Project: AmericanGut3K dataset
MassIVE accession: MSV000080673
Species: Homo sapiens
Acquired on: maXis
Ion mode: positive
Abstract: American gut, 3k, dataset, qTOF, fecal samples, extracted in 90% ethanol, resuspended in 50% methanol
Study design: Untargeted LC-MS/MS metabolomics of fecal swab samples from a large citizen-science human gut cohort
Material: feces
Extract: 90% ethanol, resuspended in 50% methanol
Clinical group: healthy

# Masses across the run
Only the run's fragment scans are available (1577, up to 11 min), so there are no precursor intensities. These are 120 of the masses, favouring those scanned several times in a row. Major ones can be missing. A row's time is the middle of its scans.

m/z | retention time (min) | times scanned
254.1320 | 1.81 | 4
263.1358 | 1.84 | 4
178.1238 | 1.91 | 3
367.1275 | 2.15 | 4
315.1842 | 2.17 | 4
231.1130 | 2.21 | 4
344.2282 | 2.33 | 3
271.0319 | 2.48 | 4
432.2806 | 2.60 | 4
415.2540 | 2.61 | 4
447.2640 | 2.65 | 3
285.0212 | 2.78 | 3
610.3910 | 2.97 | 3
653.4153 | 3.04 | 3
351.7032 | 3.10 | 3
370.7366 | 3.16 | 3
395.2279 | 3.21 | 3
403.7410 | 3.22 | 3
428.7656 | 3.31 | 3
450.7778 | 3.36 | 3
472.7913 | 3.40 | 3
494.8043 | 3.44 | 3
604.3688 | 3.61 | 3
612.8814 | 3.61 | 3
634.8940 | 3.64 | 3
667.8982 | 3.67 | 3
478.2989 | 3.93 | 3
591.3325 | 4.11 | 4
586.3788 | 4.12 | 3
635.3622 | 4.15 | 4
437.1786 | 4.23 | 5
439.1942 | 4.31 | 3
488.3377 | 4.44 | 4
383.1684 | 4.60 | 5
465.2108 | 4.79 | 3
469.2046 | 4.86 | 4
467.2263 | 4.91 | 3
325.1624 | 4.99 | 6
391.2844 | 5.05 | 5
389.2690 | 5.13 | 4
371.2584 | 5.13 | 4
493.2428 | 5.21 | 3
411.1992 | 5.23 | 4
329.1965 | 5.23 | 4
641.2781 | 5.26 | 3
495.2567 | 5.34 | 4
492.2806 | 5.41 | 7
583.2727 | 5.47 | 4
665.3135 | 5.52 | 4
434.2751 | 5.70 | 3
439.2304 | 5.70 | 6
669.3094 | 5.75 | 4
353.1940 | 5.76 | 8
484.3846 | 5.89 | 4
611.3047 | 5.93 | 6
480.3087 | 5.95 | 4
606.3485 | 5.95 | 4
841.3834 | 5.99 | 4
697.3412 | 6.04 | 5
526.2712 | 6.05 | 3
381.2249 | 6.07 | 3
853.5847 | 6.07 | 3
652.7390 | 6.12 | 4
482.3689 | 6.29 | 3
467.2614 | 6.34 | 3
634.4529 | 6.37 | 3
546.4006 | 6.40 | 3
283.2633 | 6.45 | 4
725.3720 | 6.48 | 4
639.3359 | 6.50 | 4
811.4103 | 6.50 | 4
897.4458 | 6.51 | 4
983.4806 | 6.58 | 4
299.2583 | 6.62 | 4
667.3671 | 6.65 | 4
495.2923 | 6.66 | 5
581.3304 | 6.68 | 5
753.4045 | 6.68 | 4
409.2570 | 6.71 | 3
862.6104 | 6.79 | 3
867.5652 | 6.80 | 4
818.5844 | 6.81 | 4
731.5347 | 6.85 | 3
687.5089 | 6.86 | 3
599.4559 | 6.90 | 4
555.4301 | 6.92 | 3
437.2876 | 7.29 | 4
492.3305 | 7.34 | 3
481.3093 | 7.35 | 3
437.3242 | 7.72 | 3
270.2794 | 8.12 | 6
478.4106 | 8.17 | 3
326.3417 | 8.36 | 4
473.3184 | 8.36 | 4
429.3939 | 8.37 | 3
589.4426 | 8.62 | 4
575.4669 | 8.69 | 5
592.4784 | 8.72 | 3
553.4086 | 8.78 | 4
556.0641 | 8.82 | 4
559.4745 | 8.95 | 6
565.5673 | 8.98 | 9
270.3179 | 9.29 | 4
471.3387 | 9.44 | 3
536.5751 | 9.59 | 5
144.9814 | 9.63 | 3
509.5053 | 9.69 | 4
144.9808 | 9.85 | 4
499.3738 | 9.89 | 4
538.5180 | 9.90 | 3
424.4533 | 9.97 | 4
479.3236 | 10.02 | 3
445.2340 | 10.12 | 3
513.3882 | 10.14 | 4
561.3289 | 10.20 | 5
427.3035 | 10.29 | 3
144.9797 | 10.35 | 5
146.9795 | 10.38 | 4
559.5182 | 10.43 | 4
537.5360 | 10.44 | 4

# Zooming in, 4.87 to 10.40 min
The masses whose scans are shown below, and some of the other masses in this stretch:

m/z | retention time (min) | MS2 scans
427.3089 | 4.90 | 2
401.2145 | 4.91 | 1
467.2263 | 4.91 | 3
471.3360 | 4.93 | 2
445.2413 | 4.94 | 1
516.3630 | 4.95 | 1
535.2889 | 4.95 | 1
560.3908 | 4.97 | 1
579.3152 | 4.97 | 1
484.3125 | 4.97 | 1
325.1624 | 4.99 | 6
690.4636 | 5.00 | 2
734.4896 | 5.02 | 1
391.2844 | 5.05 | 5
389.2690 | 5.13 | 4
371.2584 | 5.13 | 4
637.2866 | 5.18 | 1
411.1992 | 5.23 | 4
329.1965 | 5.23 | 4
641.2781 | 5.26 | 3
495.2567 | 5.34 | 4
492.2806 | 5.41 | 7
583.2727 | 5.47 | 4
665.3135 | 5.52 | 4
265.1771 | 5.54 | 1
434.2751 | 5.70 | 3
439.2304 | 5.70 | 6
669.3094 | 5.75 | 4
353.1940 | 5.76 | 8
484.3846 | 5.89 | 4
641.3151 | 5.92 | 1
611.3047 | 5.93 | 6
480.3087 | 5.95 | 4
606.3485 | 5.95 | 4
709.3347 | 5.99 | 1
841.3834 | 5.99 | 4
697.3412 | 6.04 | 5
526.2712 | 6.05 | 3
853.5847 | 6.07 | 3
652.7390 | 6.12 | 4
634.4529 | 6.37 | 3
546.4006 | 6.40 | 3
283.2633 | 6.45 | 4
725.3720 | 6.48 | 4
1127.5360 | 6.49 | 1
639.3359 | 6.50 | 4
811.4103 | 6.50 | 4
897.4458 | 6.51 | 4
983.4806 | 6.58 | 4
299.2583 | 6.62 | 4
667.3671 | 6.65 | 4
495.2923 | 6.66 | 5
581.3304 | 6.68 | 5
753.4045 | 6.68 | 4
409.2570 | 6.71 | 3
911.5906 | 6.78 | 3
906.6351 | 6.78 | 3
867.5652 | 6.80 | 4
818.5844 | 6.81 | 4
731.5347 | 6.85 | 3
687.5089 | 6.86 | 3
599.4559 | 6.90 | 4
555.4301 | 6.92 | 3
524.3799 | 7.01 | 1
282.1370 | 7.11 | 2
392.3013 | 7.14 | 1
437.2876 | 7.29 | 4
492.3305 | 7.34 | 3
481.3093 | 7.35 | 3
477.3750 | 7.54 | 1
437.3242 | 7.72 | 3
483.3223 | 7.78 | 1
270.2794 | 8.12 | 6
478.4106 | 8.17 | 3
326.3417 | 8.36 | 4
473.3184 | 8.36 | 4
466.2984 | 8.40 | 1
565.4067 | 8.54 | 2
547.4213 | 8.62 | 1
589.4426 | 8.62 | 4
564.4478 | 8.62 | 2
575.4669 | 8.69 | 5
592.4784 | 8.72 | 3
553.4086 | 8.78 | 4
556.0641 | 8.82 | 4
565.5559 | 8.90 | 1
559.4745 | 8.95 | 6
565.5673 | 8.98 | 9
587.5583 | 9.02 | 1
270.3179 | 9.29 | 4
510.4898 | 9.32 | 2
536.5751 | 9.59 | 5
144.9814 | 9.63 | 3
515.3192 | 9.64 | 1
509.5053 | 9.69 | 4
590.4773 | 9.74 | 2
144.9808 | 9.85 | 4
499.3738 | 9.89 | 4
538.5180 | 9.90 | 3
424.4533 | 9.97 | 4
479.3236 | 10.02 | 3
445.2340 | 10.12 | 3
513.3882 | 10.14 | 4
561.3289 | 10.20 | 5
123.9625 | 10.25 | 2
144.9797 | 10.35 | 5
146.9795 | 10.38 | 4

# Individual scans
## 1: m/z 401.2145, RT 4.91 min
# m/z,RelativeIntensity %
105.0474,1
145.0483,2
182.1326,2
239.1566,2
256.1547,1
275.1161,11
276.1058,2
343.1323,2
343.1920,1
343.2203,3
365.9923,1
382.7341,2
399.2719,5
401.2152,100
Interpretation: Ion formula C18H34NaO8+; adduct and structure open. This scan alone may not settle the call.

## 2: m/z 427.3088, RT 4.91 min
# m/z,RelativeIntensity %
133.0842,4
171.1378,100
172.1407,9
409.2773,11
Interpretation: Ranked ion formulas (unconfirmed): C22H43N4O2S+ 0.15.

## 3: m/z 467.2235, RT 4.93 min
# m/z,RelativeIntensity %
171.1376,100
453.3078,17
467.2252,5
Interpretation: Best ion formula, uncertain: C22H36NaO9+. This scan alone may not settle the call. Confidence 0.65.
Assigned peaks:
  171.1376 = C10H19O2+
  467.2252 = C22H36NaO9+ (precursor)

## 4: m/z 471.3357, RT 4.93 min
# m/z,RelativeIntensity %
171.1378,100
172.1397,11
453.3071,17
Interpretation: Ranked ion formulas (unconfirmed): C24H47N4O3S+ 0.16.

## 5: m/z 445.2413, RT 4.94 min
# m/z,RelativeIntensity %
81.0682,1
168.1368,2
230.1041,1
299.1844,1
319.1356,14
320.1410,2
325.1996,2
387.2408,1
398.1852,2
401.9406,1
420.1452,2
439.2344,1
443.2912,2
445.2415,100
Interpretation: Best ion formula, uncertain: C20H38NaO9+. This scan alone may not settle the call. Confidence 0.79.
Assigned peaks:
  299.1844 = C16H27O5+
  319.1356 = C12H24NaO8+ (loss of C8H14O)
  445.2415 = C20H38NaO9+ (precursor)
Candidates for C20H38O9 [M+Na]+, with the chance of each:
  CCCCC(CC)C(=O)OCCOCCOCCOCCOCCOCC(=O)O 7%
  CCCCCCCC(=O)OCCOCCOCCOCCOCCOCC(=O)O 7%
  none of these 86%

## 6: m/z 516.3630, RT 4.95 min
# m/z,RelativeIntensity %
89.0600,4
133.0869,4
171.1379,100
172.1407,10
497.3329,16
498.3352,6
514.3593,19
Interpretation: Ranked ion formulas (unconfirmed): C26H50N3O7+ 0.08.

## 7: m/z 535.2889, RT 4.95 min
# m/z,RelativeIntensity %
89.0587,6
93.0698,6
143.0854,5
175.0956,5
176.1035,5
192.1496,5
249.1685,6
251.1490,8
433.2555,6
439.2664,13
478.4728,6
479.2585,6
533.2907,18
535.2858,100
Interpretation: Small ions: 143.0854 C11H11+, 93.0698 C7H9+, 89.0587 C4H9O2+. Commonly read as 89.0587 (polyethylene glycol unit), though other structures fit.

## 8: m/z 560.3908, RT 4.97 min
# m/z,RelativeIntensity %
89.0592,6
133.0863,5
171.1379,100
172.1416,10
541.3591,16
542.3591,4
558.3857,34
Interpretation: Small ions: 133.0863 C6H13O3+, 89.0592 C4H9O2+.

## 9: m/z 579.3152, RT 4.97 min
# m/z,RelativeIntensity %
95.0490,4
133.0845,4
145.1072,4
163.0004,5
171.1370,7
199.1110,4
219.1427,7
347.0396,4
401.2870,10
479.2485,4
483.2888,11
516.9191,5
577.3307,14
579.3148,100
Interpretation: Small ions: 145.1072 C5H13N4O+.

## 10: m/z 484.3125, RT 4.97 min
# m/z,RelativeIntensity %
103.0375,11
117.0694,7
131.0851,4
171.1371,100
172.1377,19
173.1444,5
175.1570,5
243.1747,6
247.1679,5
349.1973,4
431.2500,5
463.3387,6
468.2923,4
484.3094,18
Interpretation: [M+NH4]+ of C22H42O10; best candidate, uncertain: CCCCCCCC(=O)OCCOCCOCCOCCOCCOCCOCC(=O)O. This scan alone may not settle the call. Confidence 0.60.
Assigned peaks:
  117.0694 = C9H9+
  131.0851 = C10H11+
  171.1371 = C10H19O2+
  243.1747 = C17H23O+
  247.1679 = C16H23O2+
  484.3094 = C22H46NO10+ (precursor)
Candidates for C22H42O10 [M+NH4]+, with the chance of each:
  CCCCCCCC(=O)OCCOCCOCCOCCOCCOCCOCC(=O)O 60%
  none of these 40%

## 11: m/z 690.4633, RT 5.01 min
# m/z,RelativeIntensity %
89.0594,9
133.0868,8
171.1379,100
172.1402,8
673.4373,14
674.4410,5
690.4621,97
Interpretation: [M+NH4]+ of C32H64O14, probably CCCCCCCC(=O)OCCOCCOCCOCCOCCOCCOCCOCCOCCOCCOCCOCCO. Confidence 0.78. Class: Fatty Acyls.
Assigned peaks:
  89.0594 = C4H9O2+ from *CCOCCO
  171.1379 = C10H19O2+ from *CCOC(=O)CCCCCCC
  673.4373 = C32H65O14+ (loss of NH3)
  690.4621 = C32H68NO14+ (precursor)
Candidates for C32H64O14 [M+NH4]+, with the chance of each:
  CCCCCCCC(=O)OCCOCCOCCOCCOCCOCCOCCOCCOCCOCCOCCOCCO 78%
  none of these 22%

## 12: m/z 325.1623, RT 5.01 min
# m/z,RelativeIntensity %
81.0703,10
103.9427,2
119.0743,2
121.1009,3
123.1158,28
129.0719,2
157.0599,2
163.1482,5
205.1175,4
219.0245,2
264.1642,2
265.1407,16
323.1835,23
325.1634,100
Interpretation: Best ion formula, uncertain: C15H26NaO6+. This scan alone may not settle the call. Confidence 0.80.
Assigned peaks:
  81.0703 = C6H9+
  121.1009 = C9H13+
  123.1158 = C9H15+
  163.1482 = C12H19+ (loss of C3H7NaO6)
  265.1407 = C13H22NaO4+ (loss of C2H4O2)
  325.1634 = C15H26NaO6+ (precursor)

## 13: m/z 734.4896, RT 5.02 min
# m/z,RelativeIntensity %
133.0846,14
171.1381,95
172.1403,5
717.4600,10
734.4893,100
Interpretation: [M+NH4]+ of C34H68O15, probably CCCCCCCC(=O)OCCOCCOCCOCCOCCOCCOCCOCCOCCOCCOCCOCCOCCO. Confidence 0.74. Class: Fatty Acyls.
Assigned peaks:
  133.0846 = C6H13O3+ from *CCOCCOCCO
  171.1381 = C10H19O2+ from *CCOC(=O)CCCCCCC
  717.4600 = C34H69O15+ (loss of NH3)
  734.4893 = C34H72NO15+ (precursor)
Candidates for C34H68O15 [M+NH4]+, with the chance of each:
  CCCCCCCC(=O)OCCOCCOCCOCCOCCOCCOCCOCCOCCOCCOCCOCCOCCO 74%
  CCCCC(CC)C(=O)OCCOCCOCCOCCOCCOCCOCCOCCOCCOCCOCCOCCOCCO 4%
  none of these 22%

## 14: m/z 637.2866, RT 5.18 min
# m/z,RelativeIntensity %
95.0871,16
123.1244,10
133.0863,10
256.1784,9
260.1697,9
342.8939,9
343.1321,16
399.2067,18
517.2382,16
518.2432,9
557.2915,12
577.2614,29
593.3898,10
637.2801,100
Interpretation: Best ion formula, uncertain: C30H46NaO13+. This scan alone may not settle the call.

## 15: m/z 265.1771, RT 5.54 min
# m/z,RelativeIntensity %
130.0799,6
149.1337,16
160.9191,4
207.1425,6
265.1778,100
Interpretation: Best ion formula, uncertain: C14H26NaO3+. This ion alone may not settle the call.

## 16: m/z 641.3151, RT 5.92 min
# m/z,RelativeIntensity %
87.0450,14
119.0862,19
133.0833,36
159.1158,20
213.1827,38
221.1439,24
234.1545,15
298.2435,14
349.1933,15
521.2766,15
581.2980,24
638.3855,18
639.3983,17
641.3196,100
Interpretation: Small ions: 159.1158 C12H15+, 119.0862 C9H11+.

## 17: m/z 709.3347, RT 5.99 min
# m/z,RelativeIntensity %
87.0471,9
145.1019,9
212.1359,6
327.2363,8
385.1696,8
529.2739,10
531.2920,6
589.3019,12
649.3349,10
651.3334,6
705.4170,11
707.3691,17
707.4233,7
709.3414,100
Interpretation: Small ions: 145.1019 C11H13+.

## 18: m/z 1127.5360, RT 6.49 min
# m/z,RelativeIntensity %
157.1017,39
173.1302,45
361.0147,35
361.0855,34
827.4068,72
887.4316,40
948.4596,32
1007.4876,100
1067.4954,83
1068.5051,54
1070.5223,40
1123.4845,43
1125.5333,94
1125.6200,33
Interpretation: Small ions: 157.1017 C12H13+.

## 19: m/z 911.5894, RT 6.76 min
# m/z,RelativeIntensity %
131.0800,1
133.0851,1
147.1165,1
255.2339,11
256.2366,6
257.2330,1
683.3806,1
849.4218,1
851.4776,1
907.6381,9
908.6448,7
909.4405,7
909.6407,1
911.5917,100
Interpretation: Best ion formula, uncertain: C44H88NaO17+.

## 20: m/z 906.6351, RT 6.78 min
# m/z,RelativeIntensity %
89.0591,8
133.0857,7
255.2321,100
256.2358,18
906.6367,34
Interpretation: Likely CCCCCCCCCCCCCC(=O)OCCOCCOCCOCCOCCOCCOCCOCCOCCOCCOCCOCCOCCOCCOCCO or a close isomer (C44H88O17, [M+NH4]+). Confidence 0.78. Class: Fatty Acyls.
Assigned peaks:
  89.0591 = C4H9O2+
  133.0857 = C6H13O3+
  255.2321 = C16H31O2+
  906.6367 = C44H92NO17+ (precursor)

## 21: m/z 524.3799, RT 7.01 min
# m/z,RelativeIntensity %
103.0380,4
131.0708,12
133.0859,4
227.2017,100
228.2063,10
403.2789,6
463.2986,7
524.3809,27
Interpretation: Best ion formula, uncertain: C26H54NO9+. This scan alone may not settle the call.

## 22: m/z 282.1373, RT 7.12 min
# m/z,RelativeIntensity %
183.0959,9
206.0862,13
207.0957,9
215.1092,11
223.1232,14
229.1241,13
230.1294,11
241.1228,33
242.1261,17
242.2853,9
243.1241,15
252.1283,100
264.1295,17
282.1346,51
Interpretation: Not annotated.

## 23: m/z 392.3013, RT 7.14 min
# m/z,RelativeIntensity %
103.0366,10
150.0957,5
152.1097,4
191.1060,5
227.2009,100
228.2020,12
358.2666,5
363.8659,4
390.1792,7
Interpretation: Best ion formula, uncertain: C20H42NO6+. This ion alone may not settle the call. Confidence 0.52.
Assigned peaks:
  191.1060 = C12H15O2+
  227.2009 = C14H27O2+ (loss of C6H15NO4)

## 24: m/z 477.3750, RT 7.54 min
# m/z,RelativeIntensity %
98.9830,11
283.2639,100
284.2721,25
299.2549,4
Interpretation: Tentatively CCCCCCCCCCCCCCCC(=O)OCCOCCOCCOCCOCCO or a related isomer (C26H52O7, [M+H]+). Confidence 0.65. Class: Fatty Acyls.
Assigned peaks:
  283.2639 = C18H35O2+ (loss of C8H18O5)

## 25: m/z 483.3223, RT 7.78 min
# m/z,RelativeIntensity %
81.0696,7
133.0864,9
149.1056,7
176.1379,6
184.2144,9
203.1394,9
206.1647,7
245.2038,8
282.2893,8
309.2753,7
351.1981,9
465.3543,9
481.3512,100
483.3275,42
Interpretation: Small ions: 133.0864 C6H13O3+, 81.0696 C6H9+.

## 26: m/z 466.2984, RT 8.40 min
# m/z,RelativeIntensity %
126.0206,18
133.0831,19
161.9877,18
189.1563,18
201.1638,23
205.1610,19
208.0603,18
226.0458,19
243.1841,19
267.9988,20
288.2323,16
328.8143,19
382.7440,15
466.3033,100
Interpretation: Best ion formula, uncertain: C26H44NO4S+. This scan alone may not settle the call.

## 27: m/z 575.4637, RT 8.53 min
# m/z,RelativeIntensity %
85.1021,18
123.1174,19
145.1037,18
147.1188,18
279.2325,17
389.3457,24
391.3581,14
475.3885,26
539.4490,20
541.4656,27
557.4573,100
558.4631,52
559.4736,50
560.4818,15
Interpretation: Best ion formula, uncertain: C36H63O5+. This scan alone may not settle the call.

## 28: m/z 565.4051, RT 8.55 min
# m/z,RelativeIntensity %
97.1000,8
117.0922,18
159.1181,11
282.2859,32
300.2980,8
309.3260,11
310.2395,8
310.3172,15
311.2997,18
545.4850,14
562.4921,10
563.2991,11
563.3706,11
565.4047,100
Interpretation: Small ions: 97.1000 C7H13+.

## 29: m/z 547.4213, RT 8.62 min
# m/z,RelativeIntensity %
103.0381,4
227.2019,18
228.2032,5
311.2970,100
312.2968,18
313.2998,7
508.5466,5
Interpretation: Best ion formula, uncertain: C30H59O8+. This scan alone may not settle the call.

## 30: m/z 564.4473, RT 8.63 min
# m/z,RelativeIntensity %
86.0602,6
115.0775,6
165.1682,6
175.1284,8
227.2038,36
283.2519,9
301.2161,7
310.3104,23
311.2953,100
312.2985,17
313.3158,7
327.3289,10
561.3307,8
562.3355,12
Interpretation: Ion formula C30H62NO8+; adduct and structure open. This scan alone may not settle the call. Confidence 0.98.
Assigned peaks:
  301.2161 = C20H29O2+
  310.3104 = C20H40NO+
  311.2953 = C20H39O2+

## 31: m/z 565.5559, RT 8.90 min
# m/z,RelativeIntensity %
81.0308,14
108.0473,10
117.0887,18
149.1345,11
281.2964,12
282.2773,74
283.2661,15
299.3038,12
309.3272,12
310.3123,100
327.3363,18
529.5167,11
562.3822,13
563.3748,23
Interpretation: Not annotated.

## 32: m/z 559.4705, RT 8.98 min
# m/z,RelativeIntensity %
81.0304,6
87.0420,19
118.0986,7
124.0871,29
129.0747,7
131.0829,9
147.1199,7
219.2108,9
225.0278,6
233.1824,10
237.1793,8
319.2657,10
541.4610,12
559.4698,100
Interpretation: Best ion formula, uncertain: C36H63O4+. This scan alone may not settle the call.

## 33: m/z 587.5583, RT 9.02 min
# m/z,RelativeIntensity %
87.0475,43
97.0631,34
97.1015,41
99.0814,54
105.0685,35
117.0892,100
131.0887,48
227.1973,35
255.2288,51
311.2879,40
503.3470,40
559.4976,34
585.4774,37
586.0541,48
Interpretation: Small ions: 97.1015 C7H13+.

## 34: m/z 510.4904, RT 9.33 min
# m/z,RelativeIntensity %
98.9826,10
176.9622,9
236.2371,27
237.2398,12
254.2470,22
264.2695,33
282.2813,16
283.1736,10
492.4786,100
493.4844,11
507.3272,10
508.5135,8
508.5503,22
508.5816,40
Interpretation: Likely formula C32H63NO3 ([M+H]+, ion C32H64NO3+). Confidence 0.78. Class: Sphingolipids.
Assigned peaks:
  236.2371 = C16H30N+
  254.2470 = C16H32NO+
  264.2695 = C18H34N+
  492.4786 = C32H62NO2+ (loss of H2O)

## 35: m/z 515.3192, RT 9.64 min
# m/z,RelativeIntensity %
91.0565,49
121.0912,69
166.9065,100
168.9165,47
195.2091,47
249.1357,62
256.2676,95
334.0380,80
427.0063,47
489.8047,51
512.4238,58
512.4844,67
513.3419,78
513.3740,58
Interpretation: Best ion formula, uncertain: C27H47O9+. This scan alone may not settle the call.

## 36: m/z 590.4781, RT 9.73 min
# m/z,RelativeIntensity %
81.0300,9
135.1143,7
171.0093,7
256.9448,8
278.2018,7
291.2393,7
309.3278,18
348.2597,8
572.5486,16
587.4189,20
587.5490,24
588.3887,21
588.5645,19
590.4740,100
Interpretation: Best ion formula, uncertain: C36H64NO5+. This scan alone may not settle the call.

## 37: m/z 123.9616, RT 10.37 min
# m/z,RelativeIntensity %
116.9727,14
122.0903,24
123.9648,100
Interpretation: Likely inorganic or metal-containing ion. This scan alone may not settle the call. Confidence 0.70.

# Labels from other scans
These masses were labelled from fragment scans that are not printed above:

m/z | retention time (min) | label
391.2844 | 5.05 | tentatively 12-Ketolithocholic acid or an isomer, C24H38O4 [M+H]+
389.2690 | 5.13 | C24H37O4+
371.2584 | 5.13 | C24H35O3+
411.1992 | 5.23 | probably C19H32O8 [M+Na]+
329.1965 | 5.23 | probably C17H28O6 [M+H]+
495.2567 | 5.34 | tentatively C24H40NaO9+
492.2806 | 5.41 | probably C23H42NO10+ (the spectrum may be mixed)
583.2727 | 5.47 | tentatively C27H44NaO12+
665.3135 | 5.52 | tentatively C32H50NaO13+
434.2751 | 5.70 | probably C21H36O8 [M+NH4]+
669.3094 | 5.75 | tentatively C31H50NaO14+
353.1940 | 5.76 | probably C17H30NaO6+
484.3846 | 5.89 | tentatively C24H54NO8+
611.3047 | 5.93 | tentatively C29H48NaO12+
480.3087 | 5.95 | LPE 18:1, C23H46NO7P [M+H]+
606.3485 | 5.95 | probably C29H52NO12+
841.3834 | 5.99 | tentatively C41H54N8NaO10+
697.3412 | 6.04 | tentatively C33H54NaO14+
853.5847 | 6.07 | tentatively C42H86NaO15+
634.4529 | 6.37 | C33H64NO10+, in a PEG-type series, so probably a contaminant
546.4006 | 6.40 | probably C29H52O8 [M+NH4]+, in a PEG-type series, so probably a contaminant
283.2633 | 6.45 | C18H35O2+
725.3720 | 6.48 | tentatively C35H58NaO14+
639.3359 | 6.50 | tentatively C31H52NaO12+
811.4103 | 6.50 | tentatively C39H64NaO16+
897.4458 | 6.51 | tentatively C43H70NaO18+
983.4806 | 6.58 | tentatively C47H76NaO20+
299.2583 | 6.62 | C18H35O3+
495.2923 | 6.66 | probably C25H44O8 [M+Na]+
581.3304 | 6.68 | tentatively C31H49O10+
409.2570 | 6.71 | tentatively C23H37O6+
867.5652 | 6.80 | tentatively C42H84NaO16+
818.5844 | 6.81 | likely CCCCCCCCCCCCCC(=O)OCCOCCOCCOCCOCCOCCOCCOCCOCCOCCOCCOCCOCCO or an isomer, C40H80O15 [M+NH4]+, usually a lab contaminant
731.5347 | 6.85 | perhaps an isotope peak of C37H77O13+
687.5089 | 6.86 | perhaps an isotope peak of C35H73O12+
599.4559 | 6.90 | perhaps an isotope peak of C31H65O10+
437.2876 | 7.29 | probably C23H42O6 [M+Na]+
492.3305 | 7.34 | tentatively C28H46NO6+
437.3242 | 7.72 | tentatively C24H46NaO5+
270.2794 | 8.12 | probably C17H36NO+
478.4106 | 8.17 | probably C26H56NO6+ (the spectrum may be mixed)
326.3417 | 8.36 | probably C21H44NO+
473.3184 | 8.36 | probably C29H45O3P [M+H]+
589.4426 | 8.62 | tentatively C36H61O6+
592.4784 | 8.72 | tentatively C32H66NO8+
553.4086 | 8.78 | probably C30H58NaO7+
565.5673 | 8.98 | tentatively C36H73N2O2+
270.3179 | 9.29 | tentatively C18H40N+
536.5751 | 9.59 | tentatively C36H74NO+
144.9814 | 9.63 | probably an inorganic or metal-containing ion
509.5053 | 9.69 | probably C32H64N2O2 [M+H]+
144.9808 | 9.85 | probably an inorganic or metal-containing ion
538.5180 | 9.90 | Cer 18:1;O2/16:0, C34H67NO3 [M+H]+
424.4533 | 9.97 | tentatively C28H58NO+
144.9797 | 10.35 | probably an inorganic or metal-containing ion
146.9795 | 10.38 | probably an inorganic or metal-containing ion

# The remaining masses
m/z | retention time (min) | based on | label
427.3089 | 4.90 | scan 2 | no label
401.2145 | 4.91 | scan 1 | probably C18H34NaO8+
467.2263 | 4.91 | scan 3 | tentatively C22H36NaO9+
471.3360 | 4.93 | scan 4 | no label
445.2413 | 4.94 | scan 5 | tentatively C20H38NaO9+
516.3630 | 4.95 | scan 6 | no label
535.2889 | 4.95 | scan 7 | no label
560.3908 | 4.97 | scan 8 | no label
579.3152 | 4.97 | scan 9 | no label
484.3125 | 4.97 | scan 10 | tentatively CCCCCCCC(=O)OCCOCCOCCOCCOCCOCCOCC(=O)O, C22H42O10 [M+NH4]+, usually a lab contaminant
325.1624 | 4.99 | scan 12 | tentatively C15H26NaO6+
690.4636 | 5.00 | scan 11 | likely CCCCCCCC(=O)OCCOCCOCCOCCOCCOCCOCCOCCOCCOCCOCCOCCO, C32H64O14 [M+NH4]+, usually a lab contaminant
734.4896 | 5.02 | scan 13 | likely CCCCCCCC(=O)OCCOCCOCCOCCOCCOCCOCCOCCOCCOCCOCCOCCOCCO, C34H68O15 [M+NH4]+, usually a lab contaminant
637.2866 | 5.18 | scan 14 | tentatively C30H46NaO13+
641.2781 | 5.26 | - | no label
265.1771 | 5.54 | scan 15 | tentatively C14H26NaO3+
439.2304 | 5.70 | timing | probably [M+Na]+ of the molecule that gives 434.2751 (C21H36O8)
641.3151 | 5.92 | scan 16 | no label
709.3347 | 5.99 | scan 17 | no label
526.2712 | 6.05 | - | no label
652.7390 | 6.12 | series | probably a PEG-type polymer or detergent, one of a series 44.026 Da apart in neutral mass
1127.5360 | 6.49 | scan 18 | no label
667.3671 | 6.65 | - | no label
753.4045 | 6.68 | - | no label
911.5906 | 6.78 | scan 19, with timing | probably [M+Na]+ of the molecule that gives 906.6351 (C44H88O17), usually a lab contaminant
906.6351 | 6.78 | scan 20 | likely CCCCCCCCCCCCCC(=O)OCCOCCOCCOCCOCCOCCOCCOCCOCCOCCOCCOCCOCCOCCOCCO or an isomer, C44H88O17 [M+NH4]+, usually a lab contaminant
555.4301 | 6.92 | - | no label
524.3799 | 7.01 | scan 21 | tentatively C26H54NO9+
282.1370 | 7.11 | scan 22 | no label
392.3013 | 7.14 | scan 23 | tentatively C20H42NO6+
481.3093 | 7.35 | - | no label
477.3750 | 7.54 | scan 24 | tentatively CCCCCCCCCCCCCCCC(=O)OCCOCCOCCOCCOCCO or an isomer, C26H52O7 [M+H]+, usually a lab contaminant
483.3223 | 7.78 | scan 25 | no label
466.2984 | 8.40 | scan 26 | tentatively C26H44NO4S+
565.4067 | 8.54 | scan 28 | no label
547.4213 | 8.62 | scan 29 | tentatively C30H59O8+
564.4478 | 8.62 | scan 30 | probably C30H62NO8+
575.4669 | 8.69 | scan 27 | tentatively C36H63O5+
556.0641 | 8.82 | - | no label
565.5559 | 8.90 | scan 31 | no label
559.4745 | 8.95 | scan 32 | tentatively C36H63O4+
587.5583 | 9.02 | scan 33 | no label
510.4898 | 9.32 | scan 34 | probably C32H63NO3 [M+H]+
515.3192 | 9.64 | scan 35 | tentatively C27H47O9+
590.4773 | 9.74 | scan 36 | tentatively C36H64NO5+
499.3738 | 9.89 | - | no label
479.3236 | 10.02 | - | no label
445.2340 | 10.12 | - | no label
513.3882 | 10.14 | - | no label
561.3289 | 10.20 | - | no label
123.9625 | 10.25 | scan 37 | probably an inorganic or metal-containing ion

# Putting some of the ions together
- At 5.70 min, 2 masses probably come from one molecule, C21H36O8: 434.2751 [M+NH4]+ and 439.2304 [M+Na]+.
- At 6.78 min, 2 masses probably come from one molecule, likely CCCCCCCCCCCCCC(=O)OCCOCCOCCOCCOCCOCCOCCOCCOCCOCCOCCOCCOCCOCCOCCO or an isomer (C44H88O17), usually a lab contaminant: 906.6351 [M+NH4]+ and 911.5906 [M+Na]+.